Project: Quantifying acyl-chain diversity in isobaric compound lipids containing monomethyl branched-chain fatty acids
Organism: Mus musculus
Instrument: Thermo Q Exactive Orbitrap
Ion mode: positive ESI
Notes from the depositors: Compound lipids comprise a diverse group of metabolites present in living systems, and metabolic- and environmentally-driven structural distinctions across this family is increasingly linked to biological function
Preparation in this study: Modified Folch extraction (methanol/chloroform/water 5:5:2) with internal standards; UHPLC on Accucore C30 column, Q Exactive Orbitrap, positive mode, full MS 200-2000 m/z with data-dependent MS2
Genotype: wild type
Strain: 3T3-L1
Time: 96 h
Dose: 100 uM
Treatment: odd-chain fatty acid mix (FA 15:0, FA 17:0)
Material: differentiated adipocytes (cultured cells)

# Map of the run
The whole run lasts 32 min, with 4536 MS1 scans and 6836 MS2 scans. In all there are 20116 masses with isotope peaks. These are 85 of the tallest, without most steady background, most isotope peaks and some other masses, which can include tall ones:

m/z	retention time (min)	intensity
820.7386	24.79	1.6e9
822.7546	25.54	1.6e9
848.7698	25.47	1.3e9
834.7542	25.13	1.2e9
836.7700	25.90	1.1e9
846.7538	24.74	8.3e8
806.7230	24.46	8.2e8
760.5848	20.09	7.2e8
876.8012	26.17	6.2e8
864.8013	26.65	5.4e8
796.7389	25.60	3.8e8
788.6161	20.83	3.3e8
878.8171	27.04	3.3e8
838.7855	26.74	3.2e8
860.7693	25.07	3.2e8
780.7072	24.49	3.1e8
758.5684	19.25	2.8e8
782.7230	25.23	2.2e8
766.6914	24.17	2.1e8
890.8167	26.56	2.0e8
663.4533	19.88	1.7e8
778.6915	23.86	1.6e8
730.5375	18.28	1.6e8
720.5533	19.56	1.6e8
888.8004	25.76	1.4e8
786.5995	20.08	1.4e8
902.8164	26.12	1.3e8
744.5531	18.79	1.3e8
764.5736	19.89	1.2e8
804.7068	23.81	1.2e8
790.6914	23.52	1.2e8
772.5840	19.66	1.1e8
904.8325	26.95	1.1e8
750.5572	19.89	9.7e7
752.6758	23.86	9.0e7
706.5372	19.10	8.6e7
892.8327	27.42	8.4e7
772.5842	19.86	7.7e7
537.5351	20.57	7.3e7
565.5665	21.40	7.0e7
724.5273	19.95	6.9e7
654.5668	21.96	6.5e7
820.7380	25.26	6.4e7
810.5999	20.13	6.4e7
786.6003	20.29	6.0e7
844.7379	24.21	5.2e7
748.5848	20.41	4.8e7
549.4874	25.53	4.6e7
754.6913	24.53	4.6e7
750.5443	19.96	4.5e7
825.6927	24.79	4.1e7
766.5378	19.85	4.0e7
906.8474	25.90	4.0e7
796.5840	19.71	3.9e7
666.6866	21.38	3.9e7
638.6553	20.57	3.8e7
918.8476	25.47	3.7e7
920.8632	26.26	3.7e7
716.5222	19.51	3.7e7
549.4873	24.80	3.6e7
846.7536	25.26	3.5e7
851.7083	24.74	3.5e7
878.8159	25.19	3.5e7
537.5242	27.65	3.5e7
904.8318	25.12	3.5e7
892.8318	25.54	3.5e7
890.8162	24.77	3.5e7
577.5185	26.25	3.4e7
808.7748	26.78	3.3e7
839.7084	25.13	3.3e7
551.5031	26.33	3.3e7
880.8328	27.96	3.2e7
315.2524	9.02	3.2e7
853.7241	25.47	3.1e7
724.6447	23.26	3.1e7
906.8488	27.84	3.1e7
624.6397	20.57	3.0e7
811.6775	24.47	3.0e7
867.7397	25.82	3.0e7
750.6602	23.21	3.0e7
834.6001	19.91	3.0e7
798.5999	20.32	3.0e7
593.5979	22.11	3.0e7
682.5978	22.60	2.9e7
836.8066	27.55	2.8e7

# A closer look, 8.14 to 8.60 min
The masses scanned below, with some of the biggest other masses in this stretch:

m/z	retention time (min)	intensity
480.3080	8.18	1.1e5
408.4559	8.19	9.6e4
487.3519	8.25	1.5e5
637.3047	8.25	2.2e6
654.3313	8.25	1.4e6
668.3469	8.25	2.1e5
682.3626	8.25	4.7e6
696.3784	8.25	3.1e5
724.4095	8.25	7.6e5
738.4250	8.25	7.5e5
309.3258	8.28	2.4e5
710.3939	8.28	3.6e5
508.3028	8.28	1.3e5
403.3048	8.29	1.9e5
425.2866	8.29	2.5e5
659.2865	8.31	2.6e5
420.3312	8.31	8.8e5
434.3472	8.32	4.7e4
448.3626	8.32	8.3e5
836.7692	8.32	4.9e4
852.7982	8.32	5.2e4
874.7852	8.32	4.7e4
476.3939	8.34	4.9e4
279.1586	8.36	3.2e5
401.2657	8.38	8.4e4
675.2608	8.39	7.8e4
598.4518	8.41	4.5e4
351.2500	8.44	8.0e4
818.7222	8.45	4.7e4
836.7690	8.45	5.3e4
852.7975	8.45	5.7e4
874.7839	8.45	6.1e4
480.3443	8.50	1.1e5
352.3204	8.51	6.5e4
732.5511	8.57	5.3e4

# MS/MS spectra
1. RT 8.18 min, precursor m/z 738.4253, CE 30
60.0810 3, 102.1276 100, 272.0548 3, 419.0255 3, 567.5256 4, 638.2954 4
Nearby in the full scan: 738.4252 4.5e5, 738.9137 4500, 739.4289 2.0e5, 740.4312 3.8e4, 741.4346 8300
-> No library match. Ranked ion formulas (unconfirmed): C35H64NO15+, score 0.22. Fragments with one fitting formula: 102.1276 C6H16N+.

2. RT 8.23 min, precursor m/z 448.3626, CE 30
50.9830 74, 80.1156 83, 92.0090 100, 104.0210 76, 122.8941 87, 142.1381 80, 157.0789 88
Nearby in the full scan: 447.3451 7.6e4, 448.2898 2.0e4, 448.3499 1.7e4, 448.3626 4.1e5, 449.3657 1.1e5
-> Ion formula probably C24H50NO6+. A better scan would help confirm this. Much of the strong signal is not assigned to this ion.

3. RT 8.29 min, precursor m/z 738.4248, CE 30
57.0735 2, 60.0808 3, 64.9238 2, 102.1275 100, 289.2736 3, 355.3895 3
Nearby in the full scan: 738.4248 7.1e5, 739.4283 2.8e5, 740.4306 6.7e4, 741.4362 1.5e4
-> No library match. Ranked ion formulas (unconfirmed): C35H64NO15+, score 0.21. Fragments with one fitting formula: 102.1275 C6H16N+.

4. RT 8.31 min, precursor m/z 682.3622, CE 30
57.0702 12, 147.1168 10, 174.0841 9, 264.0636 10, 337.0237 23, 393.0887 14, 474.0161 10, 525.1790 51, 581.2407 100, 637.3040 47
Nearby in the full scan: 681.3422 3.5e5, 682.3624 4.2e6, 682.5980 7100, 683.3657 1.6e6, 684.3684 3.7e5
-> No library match. Formula: undetermined. Precursor loses C2H7N to 637.3040. Fragments with one fitting formula: 147.1168 C11H15+, 57.0702 C4H9+.

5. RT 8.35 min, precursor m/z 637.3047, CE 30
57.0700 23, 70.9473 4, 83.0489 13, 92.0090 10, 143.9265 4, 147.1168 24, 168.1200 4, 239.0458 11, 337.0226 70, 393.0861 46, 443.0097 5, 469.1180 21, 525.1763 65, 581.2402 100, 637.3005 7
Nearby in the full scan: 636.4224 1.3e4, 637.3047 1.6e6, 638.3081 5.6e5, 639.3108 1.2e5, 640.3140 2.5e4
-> [M+H]+ of C33H50O8P2; best candidate, uncertain: CC(C)(C)c1ccc(OP2(=O)OCC3(CO2)COP(=O)(Oc2ccc(C(C)(C)C)cc2C(C)(C)C)OC3)c(C(C)(C)C)c1. Confidence 0.65.
Assigned peaks:
637.3005 C33H51O8P2+ (precursor)
581.2402 C29H43O8P2+ loss of C4H8
469.1180 C21H27O8P2+
393.0861 C15H23O8P2+
337.0226 C11H15O8P2+
239.0458 C11H12O4P+
147.1168 C11H15+
83.0489 C5H7O+
57.0700 C4H9+
Possible structures for C33H50O8P2 [M+H]+ (probability):
CC(C)(C)c1ccc(OP2(=O)OCC3(CO2)COP(=O)(Oc2ccc(C(C)(C)C)cc2C(C)(C)C)OC3)c(C(C)(C)C)c1: 65%
none of these: 35%

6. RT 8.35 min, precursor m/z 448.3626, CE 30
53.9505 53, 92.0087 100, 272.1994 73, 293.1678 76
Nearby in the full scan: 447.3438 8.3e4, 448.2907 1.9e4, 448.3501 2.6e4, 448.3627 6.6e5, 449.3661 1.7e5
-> The ion is C24H50NO6+. A better scan would help confirm this. Much of the strong signal is not assigned to this ion.

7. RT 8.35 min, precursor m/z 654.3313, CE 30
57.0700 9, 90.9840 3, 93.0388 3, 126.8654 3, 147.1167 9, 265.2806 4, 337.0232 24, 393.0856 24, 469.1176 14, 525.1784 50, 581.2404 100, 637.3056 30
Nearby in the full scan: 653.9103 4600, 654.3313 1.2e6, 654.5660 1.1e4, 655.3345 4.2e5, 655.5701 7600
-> Comes out with scan 5, and the two masses fit one molecule, C33H50O8P2, as [M+H]+ there and [M+NH4]+ here. [M+NH4]+ of C33H50O8P2; best candidate, uncertain: CC(C)(C)c1ccc(OP2(=O)OCC3(CO2)COP(=O)(Oc2ccc(C(C)(C)C)cc2C(C)(C)C)OC3)c(C(C)(C)C)c1. Confidence 0.65. Likely class: Organic phosphoric acids and derivatives.
Assigned peaks:
637.3056 C33H51O8P2+ loss of NH3
581.2404 C29H43O8P2+ loss of C4H11N
525.1784 C25H35O8P2+
469.1176 C21H27O8P2+
393.0856 C15H23O8P2+
337.0232 C11H15O8P2+
147.1167 C11H15+
57.0700 C4H9+
Possible structures for C33H50O8P2 [M+NH4]+ (probability):
CC(C)(C)c1ccc(OP2(=O)OCC3(CO2)COP(=O)(Oc2ccc(C(C)(C)C)cc2C(C)(C)C)OC3)c(C(C)(C)C)c1: 65%
none of these: 35%

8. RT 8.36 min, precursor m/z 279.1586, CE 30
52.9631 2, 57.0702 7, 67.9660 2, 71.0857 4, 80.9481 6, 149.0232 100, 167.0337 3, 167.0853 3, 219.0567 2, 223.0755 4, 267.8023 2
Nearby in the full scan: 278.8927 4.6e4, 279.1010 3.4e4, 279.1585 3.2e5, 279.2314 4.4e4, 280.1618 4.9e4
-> Ion C16H23O4+, likely [M+H]+ of C16H22O4; structure open. Confidence 0.97. Likely class: Benzene and substituted derivatives.
Assigned peaks:
149.0232 C8H5O3+
57.0702 C4H9+

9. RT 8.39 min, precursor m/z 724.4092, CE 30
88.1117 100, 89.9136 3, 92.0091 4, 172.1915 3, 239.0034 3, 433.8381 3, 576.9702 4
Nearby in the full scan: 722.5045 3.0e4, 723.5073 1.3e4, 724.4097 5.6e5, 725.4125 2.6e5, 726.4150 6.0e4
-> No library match. Ranked ion formulas (unconfirmed): C34H62NO15+, score 0.09. Fragments with one fitting formula: 88.1117 C5H14N+.

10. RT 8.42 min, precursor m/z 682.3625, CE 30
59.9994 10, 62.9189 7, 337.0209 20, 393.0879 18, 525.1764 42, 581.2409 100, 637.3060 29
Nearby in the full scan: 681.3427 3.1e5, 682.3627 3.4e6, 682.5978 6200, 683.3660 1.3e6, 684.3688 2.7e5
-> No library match. Ranked ion formulas (unconfirmed): C35H56NO10S+, score 0.08.

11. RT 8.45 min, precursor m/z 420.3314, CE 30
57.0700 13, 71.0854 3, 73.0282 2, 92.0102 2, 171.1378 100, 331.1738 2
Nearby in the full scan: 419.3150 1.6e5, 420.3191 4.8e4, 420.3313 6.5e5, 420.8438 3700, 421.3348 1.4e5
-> [M+NH4]+ of C22H42O6, probably Triethylene glycol bis(2-ethylhexanoate), CCCCC(CC)C(=O)OCCOCCOCCOC(=O)C(CC)CCCC. Confidence 0.77.
Assigned peaks:
171.1378 C10H19O2+ (*CCOC(=O)C(CC)CCCC)
57.0700 C4H9+ (*CCCC)
Possible structures for C22H42O6 [M+NH4]+ (probability):
Triethylene glycol bis(2-ethylhexanoate), CCCCC(CC)C(=O)OCCOCCOCCOC(=O)C(CC)CCCC: 77%
none of these: 23%

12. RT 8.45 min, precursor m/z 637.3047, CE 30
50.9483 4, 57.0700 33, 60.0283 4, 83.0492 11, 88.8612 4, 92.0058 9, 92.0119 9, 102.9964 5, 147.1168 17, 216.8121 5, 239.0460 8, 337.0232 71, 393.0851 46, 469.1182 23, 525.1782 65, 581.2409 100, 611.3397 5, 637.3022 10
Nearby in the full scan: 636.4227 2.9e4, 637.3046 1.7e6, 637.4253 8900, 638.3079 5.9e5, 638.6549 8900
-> [M+H]+ of C33H50O8P2; best candidate, uncertain: CC(C)(C)c1ccc(OP2(=O)OCC3(CO2)COP(=O)(Oc2ccc(C(C)(C)C)cc2C(C)(C)C)OC3)c(C(C)(C)C)c1. Confidence 0.65.
Assigned peaks:
637.3022 C33H51O8P2+ (precursor)
581.2409 C29H43O8P2+ loss of C4H8
525.1782 C25H35O8P2+
469.1182 C21H27O8P2+
393.0851 C15H23O8P2+
337.0232 C11H15O8P2+
239.0460 C11H12O4P+
147.1168 C11H15+
83.0492 C5H7O+
57.0700 C4H9+
Possible structures for C33H50O8P2 [M+H]+ (probability):
CC(C)(C)c1ccc(OP2(=O)OCC3(CO2)COP(=O)(Oc2ccc(C(C)(C)C)cc2C(C)(C)C)OC3)c(C(C)(C)C)c1: 65%
none of these: 35%

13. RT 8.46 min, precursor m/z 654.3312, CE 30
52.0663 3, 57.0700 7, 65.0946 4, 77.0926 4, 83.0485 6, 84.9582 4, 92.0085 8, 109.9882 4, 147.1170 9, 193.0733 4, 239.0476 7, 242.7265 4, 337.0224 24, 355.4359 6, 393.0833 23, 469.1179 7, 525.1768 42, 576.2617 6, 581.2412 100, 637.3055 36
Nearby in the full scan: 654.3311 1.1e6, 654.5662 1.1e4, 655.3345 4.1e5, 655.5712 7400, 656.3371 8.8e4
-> Elutes with scan 5, and together they fit one molecule, C33H50O8P2, as [M+H]+ there and [M+NH4]+ here. [M+NH4]+ of C33H50O8P2; best candidate, uncertain: CC(C)(C)c1ccc(OP2(=O)OCC3(CO2)COP(=O)(Oc2ccc(C(C)(C)C)cc2C(C)(C)C)OC3)c(C(C)(C)C)c1. Confidence 0.65.
Assigned peaks:
637.3055 C33H51O8P2+ loss of NH3
581.2412 C29H43O8P2+ loss of C4H11N
576.2617 C30H44NO6P2+
469.1179 C21H27O8P2+
337.0224 C11H15O8P2+
147.1170 C11H15+
83.0485 C5H7O+
57.0700 C4H9+
Possible structures for C33H50O8P2 [M+NH4]+ (probability):
CC(C)(C)c1ccc(OP2(=O)OCC3(CO2)COP(=O)(Oc2ccc(C(C)(C)C)cc2C(C)(C)C)OC3)c(C(C)(C)C)c1: 65%
none of these: 35%

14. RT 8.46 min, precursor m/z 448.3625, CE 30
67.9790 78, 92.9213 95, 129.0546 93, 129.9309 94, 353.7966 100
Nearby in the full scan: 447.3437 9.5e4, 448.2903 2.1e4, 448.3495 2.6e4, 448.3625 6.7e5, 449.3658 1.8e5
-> Ion formula probably C24H50NO6+. A better scan would help confirm this. Much of the strong signal is not assigned to this ion.

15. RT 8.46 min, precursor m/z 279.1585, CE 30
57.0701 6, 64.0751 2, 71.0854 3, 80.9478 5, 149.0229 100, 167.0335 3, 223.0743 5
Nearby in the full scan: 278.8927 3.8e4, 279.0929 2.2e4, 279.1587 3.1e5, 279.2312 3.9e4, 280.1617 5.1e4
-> Ion C16H23O4+, likely [M+H]+ of C16H22O4; structure open. Confidence 0.98.
Assigned peaks:
149.0229 C8H5O3+
57.0701 C4H9+

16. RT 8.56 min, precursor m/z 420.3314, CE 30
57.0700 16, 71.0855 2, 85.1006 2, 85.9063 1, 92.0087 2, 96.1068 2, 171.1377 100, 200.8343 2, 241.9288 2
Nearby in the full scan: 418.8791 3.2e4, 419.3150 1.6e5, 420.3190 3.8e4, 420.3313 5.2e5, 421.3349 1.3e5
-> [M+NH4]+ of C22H42O6, probably Triethylene glycol bis(2-ethylhexanoate), CCCCC(CC)C(=O)OCCOCCOCCOC(=O)C(CC)CCCC. Confidence 0.77.
Assigned peaks:
171.1377 C10H19O2+ (*CCOC(=O)C(CC)CCCC)
57.0700 C4H9+ (*CCCC)
Possible structures for C22H42O6 [M+NH4]+ (probability):
Triethylene glycol bis(2-ethylhexanoate), CCCCC(CC)C(=O)OCCOCCOCCOC(=O)C(CC)CCCC: 77%
none of these: 23%

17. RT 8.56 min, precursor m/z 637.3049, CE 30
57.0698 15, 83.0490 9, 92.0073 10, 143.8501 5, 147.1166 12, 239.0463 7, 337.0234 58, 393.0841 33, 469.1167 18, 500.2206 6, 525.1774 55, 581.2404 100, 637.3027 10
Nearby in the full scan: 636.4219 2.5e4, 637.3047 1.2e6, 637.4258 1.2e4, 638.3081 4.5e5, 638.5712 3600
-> [M+H]+ of C33H50O8P2; best candidate, uncertain: CC(C)(C)c1ccc(OP2(=O)OCC3(CO2)COP(=O)(Oc2ccc(C(C)(C)C)cc2C(C)(C)C)OC3)c(C(C)(C)C)c1. Confidence 0.65. Likely class: Organic phosphoric acids and derivatives.
Assigned peaks:
637.3027 C33H51O8P2+ (precursor)
581.2404 C29H43O8P2+ loss of C4H8
525.1774 C25H35O8P2+
469.1167 C21H27O8P2+
393.0841 C15H23O8P2+
337.0234 C11H15O8P2+
239.0463 C11H12O4P+
147.1166 C11H15+
83.0490 C5H7O+
57.0698 C4H9+
Possible structures for C33H50O8P2 [M+H]+ (probability):
CC(C)(C)c1ccc(OP2(=O)OCC3(CO2)COP(=O)(Oc2ccc(C(C)(C)C)cc2C(C)(C)C)OC3)c(C(C)(C)C)c1: 65%
none of these: 35%

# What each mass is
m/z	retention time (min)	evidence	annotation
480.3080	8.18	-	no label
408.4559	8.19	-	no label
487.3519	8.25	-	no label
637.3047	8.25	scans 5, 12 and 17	tentatively CC(C)(C)c1ccc(OP2(=O)OCC3(CO2)COP(=O)(Oc2ccc(C(C)(C)C)cc2C(C)(C)C)OC3)c(C(C)(C)C)c1, C33H50O8P2 [M+H]+, usually a lab contaminant
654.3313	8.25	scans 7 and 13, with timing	probably [M+NH4]+ of the molecule that gives 637.3047 (C33H50O8P2), usually a lab contaminant
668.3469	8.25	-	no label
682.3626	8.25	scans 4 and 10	no label
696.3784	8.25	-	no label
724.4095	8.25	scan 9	no label
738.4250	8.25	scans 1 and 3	no label
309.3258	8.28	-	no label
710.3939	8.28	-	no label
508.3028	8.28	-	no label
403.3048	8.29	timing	probably [M+H]+ of the molecule that gives 420.3312 (likely Triethylene glycol bis(2-ethylhexanoate)), usually a lab contaminant
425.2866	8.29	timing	probably [M+Na]+ of the molecule that gives 420.3312 (likely Triethylene glycol bis(2-ethylhexanoate)), usually a lab contaminant
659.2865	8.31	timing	probably [M+Na]+ of the molecule that gives 637.3047 (C33H50O8P2), usually a lab contaminant
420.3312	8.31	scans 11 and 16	likely Triethylene glycol bis(2-ethylhexanoate), C22H42O6 [M+NH4]+, usually a lab contaminant
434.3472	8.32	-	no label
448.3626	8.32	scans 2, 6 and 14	tentatively C24H50NO6+ (the spectrum may be mixed)
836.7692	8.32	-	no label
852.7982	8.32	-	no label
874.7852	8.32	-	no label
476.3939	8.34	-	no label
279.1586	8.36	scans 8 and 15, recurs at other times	probably C16H22O4 [M+H]+ (perhaps background, or a peak's tail)
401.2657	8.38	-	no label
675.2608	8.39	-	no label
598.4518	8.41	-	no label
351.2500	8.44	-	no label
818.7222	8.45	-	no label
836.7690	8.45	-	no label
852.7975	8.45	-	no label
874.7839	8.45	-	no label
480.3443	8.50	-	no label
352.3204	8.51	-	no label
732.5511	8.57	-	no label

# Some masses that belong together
- At 8.25 min, 3 masses probably come from one molecule, tentatively CC(C)(C)c1ccc(OP2(=O)OCC3(CO2)COP(=O)(Oc2ccc(C(C)(C)C)cc2C(C)(C)C)OC3)c(C(C)(C)C)c1 (C33H50O8P2), usually a lab contaminant: 637.3047 [M+H]+, 659.2865 [M+Na]+ and 654.3313 [M+NH4]+.
- At 8.31 min, 3 masses probably come from one molecule, likely Triethylene glycol bis(2-ethylhexanoate) (C22H42O6), usually a lab contaminant: 420.3312 [M+NH4]+, 403.3048 [M+H]+ and 425.2866 [M+Na]+.